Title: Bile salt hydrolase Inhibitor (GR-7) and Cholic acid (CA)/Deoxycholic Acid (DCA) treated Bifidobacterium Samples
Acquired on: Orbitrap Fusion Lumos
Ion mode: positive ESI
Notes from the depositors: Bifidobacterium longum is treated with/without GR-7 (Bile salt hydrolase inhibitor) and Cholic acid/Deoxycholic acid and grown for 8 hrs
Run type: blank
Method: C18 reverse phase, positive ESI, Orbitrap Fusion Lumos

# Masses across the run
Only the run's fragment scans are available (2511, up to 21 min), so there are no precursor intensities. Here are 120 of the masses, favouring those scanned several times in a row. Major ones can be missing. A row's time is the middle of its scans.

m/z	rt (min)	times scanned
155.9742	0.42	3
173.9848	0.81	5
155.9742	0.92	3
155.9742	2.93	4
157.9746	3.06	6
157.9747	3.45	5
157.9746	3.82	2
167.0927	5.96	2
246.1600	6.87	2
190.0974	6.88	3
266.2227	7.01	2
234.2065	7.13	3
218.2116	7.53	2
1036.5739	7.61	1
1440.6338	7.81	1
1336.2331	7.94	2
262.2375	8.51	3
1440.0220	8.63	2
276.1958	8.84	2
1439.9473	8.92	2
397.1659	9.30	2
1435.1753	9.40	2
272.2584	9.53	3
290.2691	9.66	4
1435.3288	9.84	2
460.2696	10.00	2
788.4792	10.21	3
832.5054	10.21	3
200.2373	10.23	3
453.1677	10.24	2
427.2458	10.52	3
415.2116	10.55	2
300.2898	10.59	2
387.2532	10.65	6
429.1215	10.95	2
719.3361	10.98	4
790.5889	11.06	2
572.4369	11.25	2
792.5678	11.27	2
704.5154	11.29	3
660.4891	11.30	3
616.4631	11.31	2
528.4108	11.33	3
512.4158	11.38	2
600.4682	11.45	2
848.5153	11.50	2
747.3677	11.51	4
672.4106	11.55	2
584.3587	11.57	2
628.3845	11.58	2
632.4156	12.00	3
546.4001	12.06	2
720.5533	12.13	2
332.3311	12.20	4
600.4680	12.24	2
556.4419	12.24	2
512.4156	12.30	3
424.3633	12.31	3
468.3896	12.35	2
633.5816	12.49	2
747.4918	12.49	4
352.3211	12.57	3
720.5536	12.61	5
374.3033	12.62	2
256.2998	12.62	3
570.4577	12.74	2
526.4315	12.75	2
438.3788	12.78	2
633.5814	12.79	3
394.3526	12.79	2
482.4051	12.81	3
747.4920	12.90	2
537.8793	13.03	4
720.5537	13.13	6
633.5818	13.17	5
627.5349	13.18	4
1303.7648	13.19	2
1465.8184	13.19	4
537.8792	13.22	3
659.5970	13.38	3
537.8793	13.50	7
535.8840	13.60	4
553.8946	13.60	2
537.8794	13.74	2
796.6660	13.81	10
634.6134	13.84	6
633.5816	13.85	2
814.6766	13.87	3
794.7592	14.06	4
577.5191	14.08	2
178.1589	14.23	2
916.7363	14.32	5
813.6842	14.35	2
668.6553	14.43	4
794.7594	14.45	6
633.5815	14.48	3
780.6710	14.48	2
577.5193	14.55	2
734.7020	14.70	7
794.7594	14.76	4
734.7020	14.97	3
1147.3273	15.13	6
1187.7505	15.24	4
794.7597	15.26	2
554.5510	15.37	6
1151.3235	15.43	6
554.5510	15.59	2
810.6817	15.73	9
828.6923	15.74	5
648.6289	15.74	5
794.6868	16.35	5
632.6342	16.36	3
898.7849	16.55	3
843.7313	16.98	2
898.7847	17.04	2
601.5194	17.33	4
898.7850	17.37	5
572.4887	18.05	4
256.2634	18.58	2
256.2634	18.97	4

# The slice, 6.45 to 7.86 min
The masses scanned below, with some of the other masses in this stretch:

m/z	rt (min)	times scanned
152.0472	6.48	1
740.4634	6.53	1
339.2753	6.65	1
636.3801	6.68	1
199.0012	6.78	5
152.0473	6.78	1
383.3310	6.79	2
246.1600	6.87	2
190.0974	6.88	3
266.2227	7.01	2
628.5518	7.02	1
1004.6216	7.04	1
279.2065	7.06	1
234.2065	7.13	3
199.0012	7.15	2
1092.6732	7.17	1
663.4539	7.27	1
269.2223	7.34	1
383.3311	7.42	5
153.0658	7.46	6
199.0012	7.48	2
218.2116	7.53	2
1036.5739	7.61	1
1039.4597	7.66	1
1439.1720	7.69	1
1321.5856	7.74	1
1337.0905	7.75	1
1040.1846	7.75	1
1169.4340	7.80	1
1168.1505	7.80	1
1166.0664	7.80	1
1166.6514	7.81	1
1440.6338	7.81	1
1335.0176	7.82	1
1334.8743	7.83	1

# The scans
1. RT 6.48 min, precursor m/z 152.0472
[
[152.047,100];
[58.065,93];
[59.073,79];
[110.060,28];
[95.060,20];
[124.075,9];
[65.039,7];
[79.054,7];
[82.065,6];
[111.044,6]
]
Low-mass fragments fit 111.044 C6H7O2+, 79.054 C6H7+, 58.065 C3H8N+.

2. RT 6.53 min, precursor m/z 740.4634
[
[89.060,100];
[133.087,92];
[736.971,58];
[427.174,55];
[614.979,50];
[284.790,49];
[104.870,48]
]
Likely HO-PEG16-OH, OCCOCCOCCOCCOCCOCCOCCOCCOCCOCCOCCOCCOCCOCCOCCOCCO (C32H66O17, [M+NH4]+).

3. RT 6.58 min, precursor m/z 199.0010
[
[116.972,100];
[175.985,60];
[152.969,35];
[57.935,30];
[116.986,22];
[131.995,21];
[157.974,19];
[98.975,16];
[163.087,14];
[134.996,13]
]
Likely inorganic or metal-containing ion. (p = 0.80)

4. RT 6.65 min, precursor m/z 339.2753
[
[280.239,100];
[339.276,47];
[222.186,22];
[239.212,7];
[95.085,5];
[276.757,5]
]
C18H35N4O2+; most likely C18H34N4O2 as [M+H]+. No structure assigned. (p = 0.84).
Fragment ions:
  95.085: C7H11+
  222.186: C14H24NO+
  239.212: C14H27N2O+
  280.239: C16H30N3O+
  339.276: C18H35N4O2+ precursor

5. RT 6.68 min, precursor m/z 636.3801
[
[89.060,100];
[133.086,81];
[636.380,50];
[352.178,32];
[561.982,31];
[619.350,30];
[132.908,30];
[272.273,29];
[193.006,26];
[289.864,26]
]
Low-mass fragments fit 133.086 C6H13O3+, 89.060 C4H9O2+. Commonly read as 133.086 (polyethylene glycol unit), 89.060 (polyethylene glycol unit), though other structures fit.

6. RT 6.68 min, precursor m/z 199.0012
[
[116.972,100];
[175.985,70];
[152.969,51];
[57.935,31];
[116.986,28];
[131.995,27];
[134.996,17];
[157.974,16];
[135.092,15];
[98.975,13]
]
Likely inorganic or metal-containing ion. (p = 0.80)

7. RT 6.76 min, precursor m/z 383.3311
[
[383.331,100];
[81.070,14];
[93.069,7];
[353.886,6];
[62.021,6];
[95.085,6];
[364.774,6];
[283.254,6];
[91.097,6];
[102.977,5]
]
The ion is C27H43O+. A better scan would help confirm this.

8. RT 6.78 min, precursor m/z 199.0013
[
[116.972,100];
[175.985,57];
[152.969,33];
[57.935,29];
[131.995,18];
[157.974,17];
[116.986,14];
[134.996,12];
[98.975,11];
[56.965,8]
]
Likely inorganic or metal-containing ion. (p = 0.80)

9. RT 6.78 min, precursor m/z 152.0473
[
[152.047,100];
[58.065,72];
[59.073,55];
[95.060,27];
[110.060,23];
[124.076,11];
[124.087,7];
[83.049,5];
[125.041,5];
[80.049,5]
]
Low-mass fragments fit 83.049 C5H7O+, 58.065 C3H8N+.

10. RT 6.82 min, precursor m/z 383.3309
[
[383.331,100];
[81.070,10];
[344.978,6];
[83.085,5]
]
C27H43O+; most likely C27H42O as [M+H]+. No structure assigned. (p = 0.75).
Fragment ions:
  81.070: C6H9+
  83.085: C6H11+
  383.331: C27H43O+ precursor
Chance of each structure for C27H42O [M+H]+:
  3,5-cholestadien-7-one, CC(C)CCCC(C)C1CCC2C3C(=O)C=C4C=CCCC4(C)C3CCC12C, p=0.47
  CC(C)CCCC(C)C1CCC2C3C(C=O)=C4C=CCCC4(C)C3CCC12C, p=0.04
  CC(C)=CC(C)C1CC=C2C3=C(CCC21C)C1(C)CCC(O)C(C)(C)C1CC3, p=0.04
  not listed, p=0.45

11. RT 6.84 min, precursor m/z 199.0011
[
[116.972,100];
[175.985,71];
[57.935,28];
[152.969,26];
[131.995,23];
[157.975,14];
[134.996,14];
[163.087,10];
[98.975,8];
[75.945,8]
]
Likely inorganic or metal-containing ion. (p = 0.80)

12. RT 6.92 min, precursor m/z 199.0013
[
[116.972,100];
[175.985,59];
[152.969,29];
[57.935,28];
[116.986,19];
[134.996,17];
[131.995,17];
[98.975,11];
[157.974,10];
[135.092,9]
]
Likely inorganic or metal-containing ion. (p = 0.80)

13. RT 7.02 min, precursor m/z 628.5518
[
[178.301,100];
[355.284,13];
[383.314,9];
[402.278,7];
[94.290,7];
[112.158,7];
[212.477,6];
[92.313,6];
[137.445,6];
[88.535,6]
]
The ion is C37H74NO6+. Much of the strong signal is not assigned to this ion.

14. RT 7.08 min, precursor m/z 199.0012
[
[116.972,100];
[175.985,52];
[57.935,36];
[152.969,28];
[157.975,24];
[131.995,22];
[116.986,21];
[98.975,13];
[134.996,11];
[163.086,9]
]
Likely inorganic or metal-containing ion. (p = 0.80)

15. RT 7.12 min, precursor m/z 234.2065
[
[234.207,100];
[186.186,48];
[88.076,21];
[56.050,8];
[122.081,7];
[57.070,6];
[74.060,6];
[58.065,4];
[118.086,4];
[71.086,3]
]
Tentatively N,N-bis(2-hydroxyethyl)octan-1-amine oxide, CCCCCCCC[N+]([O-])(CCO)CCO (C12H27NO3, [M+H]+). (p = 0.53). Likely class: Organonitrogen compounds.
Fragment ions:
  56.050: C3H6N+
  57.070: C4H9+
  58.065: C3H8N+
  71.086: C5H11+
  74.060: C3H8NO+
  88.076: C4H10NO+
  118.086: C5H12NO2+
  122.081: C4H12NO3+
  186.186: C11H24NO+
  234.207: C12H28NO3+ precursor
Chance of each structure for C12H27NO3 [M+H]+:
  N,N-bis(2-hydroxyethyl)octan-1-amine oxide, CCCCCCCC[N+]([O-])(CCO)CCO, p=0.53
  CCCCC(CC)C[N+]([O-])(CCO)CCO (in silico), p=0.03
  not listed, p=0.44

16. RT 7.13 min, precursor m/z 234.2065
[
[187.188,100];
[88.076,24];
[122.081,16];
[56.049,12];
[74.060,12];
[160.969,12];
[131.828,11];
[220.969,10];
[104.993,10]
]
The ion is C12H28NO3+. A better scan would help confirm this. Much of the strong signal is not assigned to this ion.

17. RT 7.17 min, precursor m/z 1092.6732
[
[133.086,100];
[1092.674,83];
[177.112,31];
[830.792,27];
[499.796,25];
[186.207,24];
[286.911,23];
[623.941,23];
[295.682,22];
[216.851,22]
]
Ion formula probably C48H102NO25+. A better scan would help confirm this.

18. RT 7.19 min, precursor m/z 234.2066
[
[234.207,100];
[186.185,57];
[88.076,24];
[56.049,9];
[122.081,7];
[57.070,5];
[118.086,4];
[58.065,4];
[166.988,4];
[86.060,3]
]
Tentatively N,N-bis(2-hydroxyethyl)octan-1-amine oxide, CCCCCCCC[N+]([O-])(CCO)CCO (C12H27NO3, [M+H]+). (p = 0.52). Likely class: Organonitrogen compounds.
Fragment ions:
  56.049: C3H6N+
  57.070: C4H9+
  58.065: C3H8N+
  86.060: C4H8NO+
  88.076: C4H10NO+
  118.086: C5H12NO2+
  122.081: C4H12NO3+
  186.185: C11H24NO+
  234.207: C12H28NO3+ precursor
Chance of each structure for C12H27NO3 [M+H]+:
  N,N-bis(2-hydroxyethyl)octan-1-amine oxide, CCCCCCCC[N+]([O-])(CCO)CCO, p=0.52
  CCCCC(CC)C[N+]([O-])(CCO)CCO (in silico), p=0.03
  not listed, p=0.45

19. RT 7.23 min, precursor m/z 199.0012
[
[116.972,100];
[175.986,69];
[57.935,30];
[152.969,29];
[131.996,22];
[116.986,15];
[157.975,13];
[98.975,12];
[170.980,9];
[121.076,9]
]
Likely inorganic or metal-containing ion. (p = 0.80)

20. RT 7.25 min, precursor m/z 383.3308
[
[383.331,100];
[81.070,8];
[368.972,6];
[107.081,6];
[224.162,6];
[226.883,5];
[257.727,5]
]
Ion formula probably C27H43O+.

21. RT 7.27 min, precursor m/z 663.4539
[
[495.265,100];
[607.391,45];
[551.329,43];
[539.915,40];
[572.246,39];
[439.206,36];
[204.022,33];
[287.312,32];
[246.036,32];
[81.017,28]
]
Likely Tris(2,4-di-tert-butylphenyl)phosphate, CC(C)(C)c1ccc(OP(=O)(Oc2ccc(C(C)(C)C)cc2C(C)(C)C)Oc2ccc(C(C)(C)C)cc2C(C)(C)C)c(C(C)(C)C)c1 or a close isomer (C42H63O4P, [M+H]+).

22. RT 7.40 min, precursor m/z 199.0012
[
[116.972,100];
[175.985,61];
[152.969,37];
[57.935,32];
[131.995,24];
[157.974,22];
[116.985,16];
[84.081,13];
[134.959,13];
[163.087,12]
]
Likely inorganic or metal-containing ion. (p = 0.80)

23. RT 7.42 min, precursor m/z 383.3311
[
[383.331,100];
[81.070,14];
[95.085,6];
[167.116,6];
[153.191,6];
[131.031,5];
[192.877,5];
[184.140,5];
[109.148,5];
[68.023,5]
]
Ion formula probably C27H43O+.

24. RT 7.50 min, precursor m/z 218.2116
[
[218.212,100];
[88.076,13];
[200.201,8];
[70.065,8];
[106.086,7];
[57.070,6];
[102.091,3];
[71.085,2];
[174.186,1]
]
Tentatively 2-[2-hydroxyethyl(octyl)amino]ethanol, CCCCCCCCN(CCO)CCO (C12H27NO2, [M+H]+). (p = 0.60). Likely class: Organonitrogen compounds.
Fragment ions:
  57.070: C4H9+
  70.065: C4H8N+
  71.085: C5H11+
  88.076: C4H10NO+
  102.091: C5H12NO+
  106.086: C4H12NO2+
  174.186: C10H24NO+
  200.201: C12H26NO+
  218.212: C12H28NO2+ precursor
Chance of each structure:
  2-[2-hydroxyethyl(octyl)amino]ethanol, CCCCCCCCN(CCO)CCO as [M+H]+, p=0.60
  Dodecanoic acid, CCCCCCCCCCCC(=O)O as [M+NH4]+, p=0.07
  not listed, p=0.33

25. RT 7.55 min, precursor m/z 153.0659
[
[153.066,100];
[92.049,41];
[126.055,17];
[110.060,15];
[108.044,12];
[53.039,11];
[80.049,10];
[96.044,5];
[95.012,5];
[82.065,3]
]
Likely N1-Methyl-4-pyridone-3-carboxamide, Cn1ccc(=O)c(C(N)=O)c1 (C7H8N2O2, [M+H]+). (p = 0.76). Likely class: Pyridines and derivatives.
Fragment ions:
  53.039: C4H5+
  80.049: C5H6N+
  82.065: C5H8N+
  92.049: C6H6N+
  95.012: C5H3O2+
  96.044: C5H6NO+
  108.044: C6H6NO+
  110.060: C6H8NO+
  126.055: C6H8NO2+
  153.066: C7H9N2O2+ precursor
Chance of each structure for C7H8N2O2 [M+H]+:
  N1-Methyl-4-pyridone-3-carboxamide, Cn1ccc(=O)c(C(N)=O)c1, p=0.76
  N1-Methyl-2-pyridone-5-carboxamide, Cn1cc(C(N)=O)ccc1=O, p=0.19
  not listed, p=0.05

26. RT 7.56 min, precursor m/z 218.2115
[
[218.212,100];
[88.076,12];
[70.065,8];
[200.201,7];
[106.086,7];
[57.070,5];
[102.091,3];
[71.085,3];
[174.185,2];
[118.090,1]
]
Tentatively 2-[2-hydroxyethyl(octyl)amino]ethanol, CCCCCCCCN(CCO)CCO (C12H27NO2, [M+H]+). (p = 0.59). Likely class: Organonitrogen compounds.
Fragment ions:
  57.070: C4H9+
  70.065: C4H8N+
  71.085: C5H11+
  88.076: C4H10NO+
  102.091: C5H12NO+
  106.086: C4H12NO2+
  174.185: C10H24NO+
  200.201: C12H26NO+
  218.212: C12H28NO2+ precursor
Chance of each structure:
  2-[2-hydroxyethyl(octyl)amino]ethanol, CCCCCCCCN(CCO)CCO as [M+H]+, p=0.59
  Dodecanoic acid, CCCCCCCCCCCC(=O)O as [M+NH4]+, p=0.07
  not listed, p=0.34

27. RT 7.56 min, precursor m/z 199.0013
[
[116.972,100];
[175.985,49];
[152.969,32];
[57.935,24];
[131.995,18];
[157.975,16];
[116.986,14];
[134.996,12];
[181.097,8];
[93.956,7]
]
Likely inorganic or metal-containing ion. (p = 0.80)

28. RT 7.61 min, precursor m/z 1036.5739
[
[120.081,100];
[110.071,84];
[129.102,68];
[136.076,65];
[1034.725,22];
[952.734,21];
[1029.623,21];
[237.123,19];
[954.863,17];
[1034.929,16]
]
Low-mass fragments fit 136.076 C8H10NO+, 129.102 C6H13N2O+, 120.081 C8H10N+, 110.071 C5H8N3+. Commonly read as 136.076 (tyrosine immonium), 120.081 (phenylalanine immonium), 110.071 (histidine immonium), though other structures fit.

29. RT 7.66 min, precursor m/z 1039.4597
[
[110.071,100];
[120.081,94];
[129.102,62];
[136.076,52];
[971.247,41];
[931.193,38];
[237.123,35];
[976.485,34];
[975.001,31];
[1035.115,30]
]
Low-mass fragments fit 136.076 C8H10NO+, 129.102 C6H13N2O+, 120.081 C8H10N+, 110.071 C5H8N3+. Commonly read as 136.076 (tyrosine immonium), 120.081 (phenylalanine immonium), 110.071 (histidine immonium), though other structures fit.

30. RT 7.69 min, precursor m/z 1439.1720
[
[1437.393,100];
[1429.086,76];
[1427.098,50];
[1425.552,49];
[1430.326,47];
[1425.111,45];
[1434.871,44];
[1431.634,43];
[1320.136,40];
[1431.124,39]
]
Unassigned.

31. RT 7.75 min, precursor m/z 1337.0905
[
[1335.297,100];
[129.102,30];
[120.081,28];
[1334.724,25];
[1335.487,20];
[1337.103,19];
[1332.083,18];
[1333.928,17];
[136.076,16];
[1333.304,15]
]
Low-mass fragments fit 136.076 C8H10NO+, 129.102 C6H13N2O+, 120.081 C8H10N+. Commonly read as 136.076 (tyrosine immonium), 120.081 (phenylalanine immonium), though other structures fit.

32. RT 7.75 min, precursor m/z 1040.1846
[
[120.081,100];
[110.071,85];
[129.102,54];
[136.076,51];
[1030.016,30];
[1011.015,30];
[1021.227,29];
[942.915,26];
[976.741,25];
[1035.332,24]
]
Low-mass fragments fit 136.076 C8H10NO+, 129.102 C6H13N2O+, 120.081 C8H10N+, 110.071 C5H8N3+. Commonly read as 136.076 (tyrosine immonium), 120.081 (phenylalanine immonium), 110.071 (histidine immonium), though other structures fit.

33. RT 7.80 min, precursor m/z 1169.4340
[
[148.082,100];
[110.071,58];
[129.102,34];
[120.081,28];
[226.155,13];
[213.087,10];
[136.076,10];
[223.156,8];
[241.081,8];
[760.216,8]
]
Low-mass fragments fit 136.076 C8H10NO+, 129.102 C6H13N2O+, 120.081 C8H10N+, 110.071 C5H8N3+. Commonly read as 120.081 (phenylalanine immonium), 110.071 (histidine immonium), though other structures fit.

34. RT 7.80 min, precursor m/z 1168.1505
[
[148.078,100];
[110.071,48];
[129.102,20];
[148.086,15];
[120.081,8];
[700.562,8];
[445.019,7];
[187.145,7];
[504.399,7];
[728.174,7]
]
Low-mass fragments fit 129.102 C6H13N2O+, 120.081 C8H10N+, 110.071 C5H8N3+. Commonly read as 110.071 (histidine immonium), though other structures fit.

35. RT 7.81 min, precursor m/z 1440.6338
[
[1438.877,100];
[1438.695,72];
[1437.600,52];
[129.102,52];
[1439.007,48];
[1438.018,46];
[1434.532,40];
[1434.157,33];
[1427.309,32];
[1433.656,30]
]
Low-mass fragments fit 129.102 C6H13N2O+.

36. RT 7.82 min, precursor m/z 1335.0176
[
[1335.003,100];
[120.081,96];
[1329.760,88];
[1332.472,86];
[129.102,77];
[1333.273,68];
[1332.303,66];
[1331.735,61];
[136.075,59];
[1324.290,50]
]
Low-mass fragments fit 136.075 C8H10NO+, 129.102 C6H13N2O+, 120.081 C8H10N+. Commonly read as 136.075 (tyrosine immonium), 120.081 (phenylalanine immonium), though other structures fit.

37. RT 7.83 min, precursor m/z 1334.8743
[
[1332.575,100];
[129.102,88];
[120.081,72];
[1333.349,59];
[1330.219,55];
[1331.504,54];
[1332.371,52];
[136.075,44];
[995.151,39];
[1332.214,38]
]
Low-mass fragments fit 136.075 C8H10NO+, 129.102 C6H13N2O+, 120.081 C8H10N+. Commonly read as 136.075 (tyrosine immonium), 120.081 (phenylalanine immonium), though other structures fit.

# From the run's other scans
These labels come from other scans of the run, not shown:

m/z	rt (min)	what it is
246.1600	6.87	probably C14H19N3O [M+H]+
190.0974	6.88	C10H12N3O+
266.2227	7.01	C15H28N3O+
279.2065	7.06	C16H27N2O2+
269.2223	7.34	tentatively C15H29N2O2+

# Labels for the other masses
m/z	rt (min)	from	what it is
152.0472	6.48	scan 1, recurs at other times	unknown (perhaps background, or a peak's tail)
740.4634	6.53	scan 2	likely HO-PEG16-OH, C32H66O17 [M+NH4]+, usually a lab contaminant
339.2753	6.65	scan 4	probably C18H34N4O2 [M+H]+
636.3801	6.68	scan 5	unknown
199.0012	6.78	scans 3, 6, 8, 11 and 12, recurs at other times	probably an inorganic or metal-containing ion (perhaps background, or a peak's tail)
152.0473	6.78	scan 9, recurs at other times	unknown (perhaps background, or a peak's tail)
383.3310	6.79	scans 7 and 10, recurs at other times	probably C27H42O [M+H]+ (perhaps background, or a peak's tail)
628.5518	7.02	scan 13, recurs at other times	probably C37H74NO6+ (the spectrum may be mixed) (perhaps background, or a peak's tail)
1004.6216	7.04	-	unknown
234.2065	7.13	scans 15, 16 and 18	tentatively N,N-bis(2-hydroxyethyl)octan-1-amine oxide, C12H27NO3 [M+H]+, usually a lab contaminant
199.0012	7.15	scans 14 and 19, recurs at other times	probably an inorganic or metal-containing ion (perhaps background, or a peak's tail)
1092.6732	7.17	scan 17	tentatively C48H102NO25+
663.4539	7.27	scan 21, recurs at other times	likely Tris(2,4-di-tert-butylphenyl)phosphate or an isomer, C42H63O4P [M+H]+, usually a lab contaminant (perhaps background, or a peak's tail)
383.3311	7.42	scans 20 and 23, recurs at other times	tentatively C27H43O+ (perhaps background, or a peak's tail)
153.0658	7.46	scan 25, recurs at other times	likely N1-Methyl-4-pyridone-3-carboxamide, C7H8N2O2 [M+H]+ (perhaps background, or a peak's tail)
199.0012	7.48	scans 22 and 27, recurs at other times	probably an inorganic or metal-containing ion (perhaps background, or a peak's tail)
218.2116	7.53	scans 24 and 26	tentatively 2-[2-hydroxyethyl(octyl)amino]ethanol, C12H27NO2 [M+H]+, usually a lab contaminant
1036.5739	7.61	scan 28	unknown
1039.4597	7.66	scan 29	unknown
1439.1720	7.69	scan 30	unknown
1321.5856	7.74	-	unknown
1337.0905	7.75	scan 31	unknown
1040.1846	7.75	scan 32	unknown
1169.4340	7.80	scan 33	unknown
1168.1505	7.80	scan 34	unknown
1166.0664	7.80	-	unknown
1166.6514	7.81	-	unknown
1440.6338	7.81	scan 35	unknown
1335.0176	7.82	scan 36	unknown
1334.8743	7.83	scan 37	unknown